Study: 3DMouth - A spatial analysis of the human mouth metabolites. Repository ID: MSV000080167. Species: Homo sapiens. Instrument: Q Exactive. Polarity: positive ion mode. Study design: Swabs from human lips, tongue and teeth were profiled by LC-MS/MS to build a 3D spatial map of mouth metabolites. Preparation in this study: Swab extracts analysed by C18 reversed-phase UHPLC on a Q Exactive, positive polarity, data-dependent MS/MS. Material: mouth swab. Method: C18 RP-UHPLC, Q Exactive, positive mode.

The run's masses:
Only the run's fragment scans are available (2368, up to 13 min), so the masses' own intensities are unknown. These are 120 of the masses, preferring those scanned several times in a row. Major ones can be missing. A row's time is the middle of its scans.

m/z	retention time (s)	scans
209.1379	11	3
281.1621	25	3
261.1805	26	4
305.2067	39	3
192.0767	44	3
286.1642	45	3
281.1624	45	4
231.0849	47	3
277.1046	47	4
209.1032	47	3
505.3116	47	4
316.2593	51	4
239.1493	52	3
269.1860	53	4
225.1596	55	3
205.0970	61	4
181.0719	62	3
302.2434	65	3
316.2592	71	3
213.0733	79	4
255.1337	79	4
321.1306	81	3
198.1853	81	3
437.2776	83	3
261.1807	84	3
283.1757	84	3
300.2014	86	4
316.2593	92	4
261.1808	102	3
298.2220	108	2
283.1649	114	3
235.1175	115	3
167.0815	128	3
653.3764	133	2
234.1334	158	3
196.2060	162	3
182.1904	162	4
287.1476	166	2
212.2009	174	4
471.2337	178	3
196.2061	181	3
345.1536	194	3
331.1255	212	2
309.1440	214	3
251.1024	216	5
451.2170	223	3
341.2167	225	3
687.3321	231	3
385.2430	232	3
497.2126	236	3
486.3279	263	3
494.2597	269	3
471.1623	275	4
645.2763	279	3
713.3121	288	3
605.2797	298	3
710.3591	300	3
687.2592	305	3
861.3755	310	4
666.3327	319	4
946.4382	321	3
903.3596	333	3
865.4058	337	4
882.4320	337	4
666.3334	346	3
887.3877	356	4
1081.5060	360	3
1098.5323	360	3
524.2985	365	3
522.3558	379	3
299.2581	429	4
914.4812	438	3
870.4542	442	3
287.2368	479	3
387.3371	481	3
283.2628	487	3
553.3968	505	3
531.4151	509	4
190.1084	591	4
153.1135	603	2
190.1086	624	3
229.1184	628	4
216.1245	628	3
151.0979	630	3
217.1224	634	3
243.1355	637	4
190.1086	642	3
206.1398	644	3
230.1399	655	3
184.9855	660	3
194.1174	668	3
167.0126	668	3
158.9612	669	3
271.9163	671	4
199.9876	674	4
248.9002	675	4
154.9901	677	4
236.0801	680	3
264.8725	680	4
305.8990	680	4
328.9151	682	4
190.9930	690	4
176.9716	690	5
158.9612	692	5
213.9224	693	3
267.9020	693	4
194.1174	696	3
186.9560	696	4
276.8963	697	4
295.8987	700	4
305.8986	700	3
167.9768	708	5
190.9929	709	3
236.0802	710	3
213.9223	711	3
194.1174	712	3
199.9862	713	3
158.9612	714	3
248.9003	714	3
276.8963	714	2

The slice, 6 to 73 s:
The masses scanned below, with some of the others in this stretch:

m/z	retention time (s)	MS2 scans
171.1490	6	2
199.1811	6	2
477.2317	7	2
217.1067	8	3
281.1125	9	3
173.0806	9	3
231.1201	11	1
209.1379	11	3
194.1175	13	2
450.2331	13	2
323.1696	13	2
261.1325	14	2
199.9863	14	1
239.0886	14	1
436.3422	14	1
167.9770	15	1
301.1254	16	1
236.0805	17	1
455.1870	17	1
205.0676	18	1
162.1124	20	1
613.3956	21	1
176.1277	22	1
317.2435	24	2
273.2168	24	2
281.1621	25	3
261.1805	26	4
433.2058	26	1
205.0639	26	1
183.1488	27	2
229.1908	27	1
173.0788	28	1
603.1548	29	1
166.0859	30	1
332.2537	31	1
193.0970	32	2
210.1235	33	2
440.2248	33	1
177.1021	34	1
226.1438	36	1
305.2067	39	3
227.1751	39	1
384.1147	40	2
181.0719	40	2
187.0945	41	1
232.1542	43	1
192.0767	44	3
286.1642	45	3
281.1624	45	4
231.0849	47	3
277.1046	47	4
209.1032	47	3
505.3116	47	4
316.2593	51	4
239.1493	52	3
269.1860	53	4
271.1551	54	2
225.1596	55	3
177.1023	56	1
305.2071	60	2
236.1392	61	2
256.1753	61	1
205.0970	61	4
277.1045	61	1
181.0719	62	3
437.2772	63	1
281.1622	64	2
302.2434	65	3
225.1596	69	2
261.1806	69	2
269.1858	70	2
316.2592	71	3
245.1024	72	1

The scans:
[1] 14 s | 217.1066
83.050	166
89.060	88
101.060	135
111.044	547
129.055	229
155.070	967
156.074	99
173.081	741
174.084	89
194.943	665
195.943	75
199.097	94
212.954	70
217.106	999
Tentatively Lactone G (AA-DEG), O=C1CCCCC(=O)OCCOCCO1 (C10H16O5, [M+H]+). A better scan would help confirm this. (p = 0.53).
Assigned peaks:
  m/z 217.106 C10H17O5+ precursor
  m/z 199.097 C10H15O4+ (H2O lost)
  m/z 173.081 C8H13O4+ (C2H4O lost)
  m/z 129.055 C6H9O3+ (C4H8O2 lost)
  m/z 111.044 C6H7O2+ (C4H10O3 lost)
  m/z 101.060 C5H9O2+ (C5H8O3 lost)
  m/z 89.060 C4H9O2+ (C6H8O3 lost)
  m/z 83.050 C5H7O+ (C5H10O4 lost)
Chance of each structure for C10H16O5 [M+H]+:
  Lactone G (AA-DEG), O=C1CCCCC(=O)OCCOCCO1, p=0.53
  not listed, p=0.47

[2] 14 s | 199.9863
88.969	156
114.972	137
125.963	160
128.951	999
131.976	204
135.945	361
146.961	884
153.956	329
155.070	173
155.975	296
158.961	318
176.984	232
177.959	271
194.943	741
Reads as inorganic or metal-containing ion. (p = 0.80)

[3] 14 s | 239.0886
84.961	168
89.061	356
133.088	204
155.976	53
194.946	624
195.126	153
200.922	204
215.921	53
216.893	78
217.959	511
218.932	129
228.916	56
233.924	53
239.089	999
Best ion formula, uncertain: C10H16NaO5+. Another ion of the same compound would help confirm this. Some main peaks are unassigned, so the spectrum may be mixed.

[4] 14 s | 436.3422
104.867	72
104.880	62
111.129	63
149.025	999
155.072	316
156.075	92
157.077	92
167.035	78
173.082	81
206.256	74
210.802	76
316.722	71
Best ion formula, uncertain: C26H46NO4+. A better scan would help confirm this.

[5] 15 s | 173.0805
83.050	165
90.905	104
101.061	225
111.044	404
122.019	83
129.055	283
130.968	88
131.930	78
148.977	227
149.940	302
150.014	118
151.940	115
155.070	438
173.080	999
Composition C8H13O4+; not identified further.

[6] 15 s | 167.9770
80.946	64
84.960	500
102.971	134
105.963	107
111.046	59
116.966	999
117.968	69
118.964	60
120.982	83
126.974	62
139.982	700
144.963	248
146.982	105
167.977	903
Reads as inorganic or metal-containing ion. (p = 0.80)

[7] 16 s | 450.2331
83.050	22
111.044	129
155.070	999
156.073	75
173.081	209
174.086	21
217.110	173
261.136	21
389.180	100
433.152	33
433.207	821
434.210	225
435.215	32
[M+NH4]+ of C20H32O10, probably 1,4,7,14,17,20-hexaoxacyclohexacosane-8,13,21,26-tetrone, O=C1CCCCC(=O)OCCOCCOC(=O)CCCCC(=O)OCCOCCO1. (p = 0.74). Likely class: Carboxylic acids and derivatives.
Assigned peaks:
  m/z 433.207 C20H33O10+ (NH3 lost)
  m/z 389.180 C18H29O9+ (C2H7NO lost)
  m/z 217.110 C13H15NO2+•
  m/z 173.081 C8H13O4+
  m/z 111.044 C6H7O2+
Chance of each structure for C20H32O10 [M+NH4]+:
  1,4,7,14,17,20-hexaoxacyclohexacosane-8,13,21,26-tetrone, O=C1CCCCC(=O)OCCOCCOC(=O)CCCCC(=O)OCCOCCO1, p=0.74
  not listed, p=0.26

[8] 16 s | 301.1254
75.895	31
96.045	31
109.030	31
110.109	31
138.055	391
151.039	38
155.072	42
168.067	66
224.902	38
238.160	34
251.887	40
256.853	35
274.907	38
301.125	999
Best ion formula, uncertain: C12H22NaO7+. A better scan would help confirm this.

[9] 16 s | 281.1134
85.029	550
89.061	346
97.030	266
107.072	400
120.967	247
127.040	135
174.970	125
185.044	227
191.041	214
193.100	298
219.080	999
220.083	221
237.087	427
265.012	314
Best ion formula, uncertain: C13H17N2O5+. A better scan would help confirm this.

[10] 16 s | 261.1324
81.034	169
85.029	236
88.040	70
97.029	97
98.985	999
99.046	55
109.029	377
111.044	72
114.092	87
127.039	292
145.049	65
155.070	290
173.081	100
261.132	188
Best ion formula, uncertain: C12H21O6+. A better scan would help confirm this. (p = 0.60).
Assigned peaks:
  m/z 261.132 C12H21O6+ precursor
  m/z 173.081 C8H13O4+ (C4H8O2 lost)
  m/z 145.049 C6H9O4+ (C6H12O2 lost)
  m/z 127.039 C6H7O3+ (C6H14O3 lost)
  m/z 111.044 C6H7O2+ (C6H14O4 lost)
  m/z 109.029 C6H5O2+
  m/z 97.029 C5H5O2+ (C7H16O4 lost)
  m/z 85.029 C4H5O2+ (C8H16O4 lost)
  m/z 81.034 C5H5O+ (C7H16O5 lost)
Chance of each structure:
  O=C(CCCCC(=O)OCCOCCO)OCCO as [M+H-H2O]+, p=0.10
  1,4,7,10-tetraoxacyclohexadecane-11,16-dione, O=C1CCCCC(=O)OCCOCCOCCO1 as [M+H]+, p=0.05
  not listed, p=0.85

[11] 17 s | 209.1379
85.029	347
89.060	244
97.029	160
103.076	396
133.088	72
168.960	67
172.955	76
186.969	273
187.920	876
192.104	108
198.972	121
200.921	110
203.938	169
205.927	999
Composition C9H21O5+; not identified further. Some main peaks are unassigned, so the spectrum may be mixed.

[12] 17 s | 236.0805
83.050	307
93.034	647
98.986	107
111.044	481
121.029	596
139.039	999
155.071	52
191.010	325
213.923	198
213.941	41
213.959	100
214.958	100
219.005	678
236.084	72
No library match. No confident formula. By mass alone: 93.034 C6H5O+, 83.050 C5H7O+.

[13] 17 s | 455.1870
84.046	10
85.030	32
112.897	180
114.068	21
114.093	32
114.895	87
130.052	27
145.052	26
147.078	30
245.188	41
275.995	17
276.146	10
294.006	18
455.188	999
Best ion formula, uncertain: C20H32NaO10+. Another ion of the same compound would help confirm this.

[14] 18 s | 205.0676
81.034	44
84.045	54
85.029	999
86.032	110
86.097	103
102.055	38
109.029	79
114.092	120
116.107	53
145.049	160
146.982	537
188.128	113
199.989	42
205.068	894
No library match. No confident formula.

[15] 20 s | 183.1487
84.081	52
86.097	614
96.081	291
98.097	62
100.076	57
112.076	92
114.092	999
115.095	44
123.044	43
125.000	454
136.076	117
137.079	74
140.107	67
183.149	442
Ion C10H19N2O+, likely [M+H]+ of C10H18N2O; structure open. A better scan would help confirm this. (p = 0.72).
Assigned peaks:
  m/z 183.149 C10H19N2O+ precursor
  m/z 140.107 C8H14NO+ (C2H5N lost)
  m/z 114.092 C6H12NO+ (C4H7N lost)
  m/z 112.076 C6H10NO+ (C4H9N lost)
  m/z 100.076 C5H10NO+ (C5H9N lost)
  m/z 98.097 C6H12N+ (C4H7NO lost)
  m/z 96.081 C6H10N+ (C4H9NO lost)
  m/z 86.097 C5H12N+ (C5H7NO lost)
  m/z 84.081 C5H10N+ (C5H9NO lost)

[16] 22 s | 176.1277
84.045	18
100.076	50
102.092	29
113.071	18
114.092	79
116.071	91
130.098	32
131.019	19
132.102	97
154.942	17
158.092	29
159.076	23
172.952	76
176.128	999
Ion C8H18NO3+, likely [M+H]+ of C8H17NO3; structure open. (p = 0.81).
Assigned peaks:
  m/z 176.128 C8H18NO3+ precursor
  m/z 132.102 C6H14NO2+ (C2H4O lost)
  m/z 116.071 C5H10NO2+ (C3H8O lost)
  m/z 114.092 C6H12NO+ (C2H6O2 lost)
  m/z 102.092 C5H12NO+ (C3H6O2 lost)
  m/z 100.076 C5H10NO+ (C3H8O2 lost)
  m/z 84.045 C4H6NO+

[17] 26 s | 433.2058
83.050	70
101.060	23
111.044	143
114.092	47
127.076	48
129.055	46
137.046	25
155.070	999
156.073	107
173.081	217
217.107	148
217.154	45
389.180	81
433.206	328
Tentatively 1,4,7,14,17,20-hexaoxacyclohexacosane-8,13,21,26-tetrone, O=C1CCCCC(=O)OCCOCCOC(=O)CCCCC(=O)OCCOCCO1 (C20H32O10, [M+H]+). (p = 0.66). Likely class: Carboxylic acids and derivatives.
Assigned peaks:
  m/z 433.206 C20H33O10+ precursor
  m/z 389.180 C18H29O9+ (C2H4O lost)
  m/z 217.107 C10H17O5+
  m/z 173.081 C8H13O4+
  m/z 129.055 C6H9O3+
  m/z 127.076 C7H11O2+
  m/z 111.044 C6H7O2+
  m/z 83.050 C5H7O+
Chance of each structure for C20H32O10 [M+H]+:
  1,4,7,14,17,20-hexaoxacyclohexacosane-8,13,21,26-tetrone, O=C1CCCCC(=O)OCCOCCOC(=O)CCCCC(=O)OCCOCCO1, p=0.66
  not listed, p=0.34

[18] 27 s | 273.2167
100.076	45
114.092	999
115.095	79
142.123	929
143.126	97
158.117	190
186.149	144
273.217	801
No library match. Tentative formulas, best first: C14H29N2O3+ 0.79. Top candidate: [M+H]+ of C14H28N2O3. Assuming C14H29N2O3+: assigned product ions: 186.149 C10H20NO2+, 158.117 C8H16NO2+, 142.123 C8H16NO+, 114.092 C6H12NO+, 100.076 C5H10NO+.

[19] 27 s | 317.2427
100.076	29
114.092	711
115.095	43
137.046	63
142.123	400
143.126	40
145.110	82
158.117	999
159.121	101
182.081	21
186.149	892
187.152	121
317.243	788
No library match. Tentative formulas, best first: C16H33N2O4+ 0.39.

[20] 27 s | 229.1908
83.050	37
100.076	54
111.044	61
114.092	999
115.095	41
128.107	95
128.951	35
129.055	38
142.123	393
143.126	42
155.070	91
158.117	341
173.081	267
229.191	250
Ion C12H25N2O2+, likely [M+H]+ of C12H24N2O2; structure open. (p = 0.91).
Assigned peaks:
  m/z 229.191 C12H25N2O2+ precursor
  m/z 158.117 C8H16NO2+ (C4H9N lost)
  m/z 142.123 C8H16NO+ (C4H9NO lost)
  m/z 128.107 C7H14NO+ (C5H11NO lost)
  m/z 114.092 C6H12NO+ (C6H13NO lost)
  m/z 111.044 C6H7O2+
  m/z 100.076 C5H10NO+ (C7H15NO lost)

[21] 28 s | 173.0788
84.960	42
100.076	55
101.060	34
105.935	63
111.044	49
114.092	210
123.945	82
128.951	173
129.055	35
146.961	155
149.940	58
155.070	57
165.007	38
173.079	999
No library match. No confident formula.

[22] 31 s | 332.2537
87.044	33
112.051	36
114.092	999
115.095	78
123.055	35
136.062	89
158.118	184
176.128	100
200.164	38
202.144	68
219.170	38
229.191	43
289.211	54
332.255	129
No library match. Tentative formulas, best first: C16H34N3O4+ 0.29.

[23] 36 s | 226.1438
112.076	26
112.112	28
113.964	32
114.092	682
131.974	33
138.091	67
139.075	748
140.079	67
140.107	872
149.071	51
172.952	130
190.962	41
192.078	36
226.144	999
Ion C12H20NO3+, likely [M+H]+ of C12H19NO3; structure open. (p = 0.92).
Assigned peaks:
  m/z 226.144 C12H20NO3+ precursor
  m/z 140.107 C8H14NO+ (C4H6O2 lost)
  m/z 139.075 C8H11O2+ (C4H9NO lost)
  m/z 138.091 C8H12NO+ (C4H8O2 lost)
  m/z 114.092 C6H12NO+ (C6H8O2 lost)

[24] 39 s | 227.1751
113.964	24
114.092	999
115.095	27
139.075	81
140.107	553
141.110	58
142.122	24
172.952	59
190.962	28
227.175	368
Composition C12H23N2O2+; not identified further. (p = 0.99).
Assigned peaks:
  m/z 227.175 C12H23N2O2+ precursor
  m/z 140.107 C8H14NO+ (C4H9NO lost)
  m/z 139.075 C8H11O2+ (C4H12N2 lost)
  m/z 114.092 C6H12NO+ (C6H11NO lost)

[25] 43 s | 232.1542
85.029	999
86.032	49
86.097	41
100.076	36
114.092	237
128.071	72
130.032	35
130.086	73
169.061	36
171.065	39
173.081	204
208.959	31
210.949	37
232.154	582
Level 3: CAR 4:0 | C11H21NO4 | [M+H]+. Branching and the place of the chain on the backbone are not determined.
Assigned peaks:
  m/z 232.154 C11H22NO4+ precursor
  m/z 173.081 C8H13O4+ (C3H9N lost)
  m/z 130.086 C6H12NO2+ (C5H10O2 lost)
  m/z 128.071 C6H10NO2+ (C5H12O2 lost)
  m/z 114.092 C6H12NO+ (C5H10O3 lost)
  m/z 86.097 C5H12N+ (C6H10O4 lost)
  m/z 85.029 C4H5O2+ (C7H17NO2 lost)

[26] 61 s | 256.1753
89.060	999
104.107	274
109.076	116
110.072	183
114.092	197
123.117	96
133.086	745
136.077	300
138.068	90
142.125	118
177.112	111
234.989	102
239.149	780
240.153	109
Composition C10H26NO6+; not identified further. (p = 1.00). Likely class: Organooxygen compounds.
Assigned peaks:
  m/z 239.149 C10H23O6+ (NH3 lost)
  m/z 177.112 C8H17O4+
  m/z 133.086 C6H13O3+
  m/z 123.117 C9H15+
  m/z 89.060 C4H9O2+

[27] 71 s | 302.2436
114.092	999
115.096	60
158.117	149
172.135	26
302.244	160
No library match. Tentative formulas, best first: C15H32N3O3+ 0.52. Top candidate: [M+H]+ of C15H31N3O3. Assuming C15H32N3O3+: assigned product ions: 158.117 C8H16NO2+, 114.092 C6H12NO+.

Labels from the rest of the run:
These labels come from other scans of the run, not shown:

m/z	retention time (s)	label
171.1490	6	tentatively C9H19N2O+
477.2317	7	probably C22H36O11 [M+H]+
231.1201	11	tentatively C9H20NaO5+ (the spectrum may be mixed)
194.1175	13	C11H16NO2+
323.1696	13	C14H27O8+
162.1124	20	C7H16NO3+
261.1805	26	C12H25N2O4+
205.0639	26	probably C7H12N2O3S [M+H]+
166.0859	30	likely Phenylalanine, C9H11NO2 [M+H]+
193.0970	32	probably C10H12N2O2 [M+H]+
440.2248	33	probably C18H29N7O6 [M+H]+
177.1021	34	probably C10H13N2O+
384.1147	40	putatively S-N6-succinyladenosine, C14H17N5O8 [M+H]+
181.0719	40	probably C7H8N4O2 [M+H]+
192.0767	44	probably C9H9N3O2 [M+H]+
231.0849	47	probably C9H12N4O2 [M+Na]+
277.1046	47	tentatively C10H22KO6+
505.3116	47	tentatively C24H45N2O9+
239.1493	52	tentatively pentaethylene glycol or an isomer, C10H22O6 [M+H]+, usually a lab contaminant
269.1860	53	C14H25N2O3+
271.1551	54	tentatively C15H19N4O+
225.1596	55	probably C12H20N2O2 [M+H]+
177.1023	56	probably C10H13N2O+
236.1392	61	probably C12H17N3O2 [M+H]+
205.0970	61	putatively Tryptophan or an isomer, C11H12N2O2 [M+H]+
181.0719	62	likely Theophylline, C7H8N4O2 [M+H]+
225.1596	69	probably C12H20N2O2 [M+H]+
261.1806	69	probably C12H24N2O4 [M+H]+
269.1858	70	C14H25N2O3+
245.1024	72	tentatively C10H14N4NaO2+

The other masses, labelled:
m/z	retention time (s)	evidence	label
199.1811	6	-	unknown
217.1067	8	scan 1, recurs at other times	tentatively Lactone G (AA-DEG), C10H16O5 [M+H]+, usually a lab contaminant (perhaps background, or a peak's tail)
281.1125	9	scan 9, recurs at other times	tentatively C13H17N2O5+ (perhaps background, or a peak's tail)
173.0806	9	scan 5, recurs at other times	probably C8H13O4+ (perhaps background, or a peak's tail)
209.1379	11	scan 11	probably C9H21O5+ (the spectrum may be mixed)
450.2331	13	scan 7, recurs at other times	likely 1,4,7,14,17,20-hexaoxacyclohexacosane-8,13,21,26-tetrone, C20H32O10 [M+NH4]+, usually a lab contaminant (perhaps background, or a peak's tail)
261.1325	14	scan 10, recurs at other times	tentatively C12H21O6+ (perhaps background, or a peak's tail)
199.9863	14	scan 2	probably an inorganic or metal-containing ion
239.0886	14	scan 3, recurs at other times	tentatively C10H16NaO5+ (the spectrum may be mixed) (perhaps background, or a peak's tail)
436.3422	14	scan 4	tentatively C26H46NO4+
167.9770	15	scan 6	probably an inorganic or metal-containing ion
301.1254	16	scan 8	tentatively C12H22NaO7+
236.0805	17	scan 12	unknown
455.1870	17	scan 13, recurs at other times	tentatively C20H32NaO10+ (perhaps background, or a peak's tail)
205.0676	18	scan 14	unknown
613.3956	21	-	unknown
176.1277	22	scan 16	probably C8H17NO3 [M+H]+
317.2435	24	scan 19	unknown
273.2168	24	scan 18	unknown
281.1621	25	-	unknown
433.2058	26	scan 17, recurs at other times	tentatively 1,4,7,14,17,20-hexaoxacyclohexacosane-8,13,21,26-tetrone, C20H32O10 [M+H]+, usually a lab contaminant (perhaps background, or a peak's tail)
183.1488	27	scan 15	probably C10H18N2O [M+H]+
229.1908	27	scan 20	probably C12H24N2O2 [M+H]+
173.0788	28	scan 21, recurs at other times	unknown (perhaps background, or a peak's tail)
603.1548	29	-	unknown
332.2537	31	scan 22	unknown
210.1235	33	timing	probably [M+NH4]+ of the molecule that gives 193.0970 (C10H12N2O2)
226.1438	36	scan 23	probably C12H19NO3 [M+H]+
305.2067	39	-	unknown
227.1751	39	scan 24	C12H23N2O2+
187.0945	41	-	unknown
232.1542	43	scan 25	CAR 4:0, C11H21NO4 [M+H]+
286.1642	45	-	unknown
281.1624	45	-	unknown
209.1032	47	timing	probably [M+NH4]+ of the molecule that gives 192.0767 (C9H9N3O2)
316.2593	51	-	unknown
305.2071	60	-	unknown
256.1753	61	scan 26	C10H26NO6+
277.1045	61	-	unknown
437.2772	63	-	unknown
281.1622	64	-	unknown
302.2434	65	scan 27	unknown
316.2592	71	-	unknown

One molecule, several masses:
- At 32 s, 2 masses probably come from one molecule, C10H12N2O2: 193.0970 [M+H]+ and 210.1235 [M+NH4]+.
- At 44 s, 2 masses probably come from one molecule, C9H9N3O2: 192.0767 [M+H]+ and 209.1032 [M+NH4]+.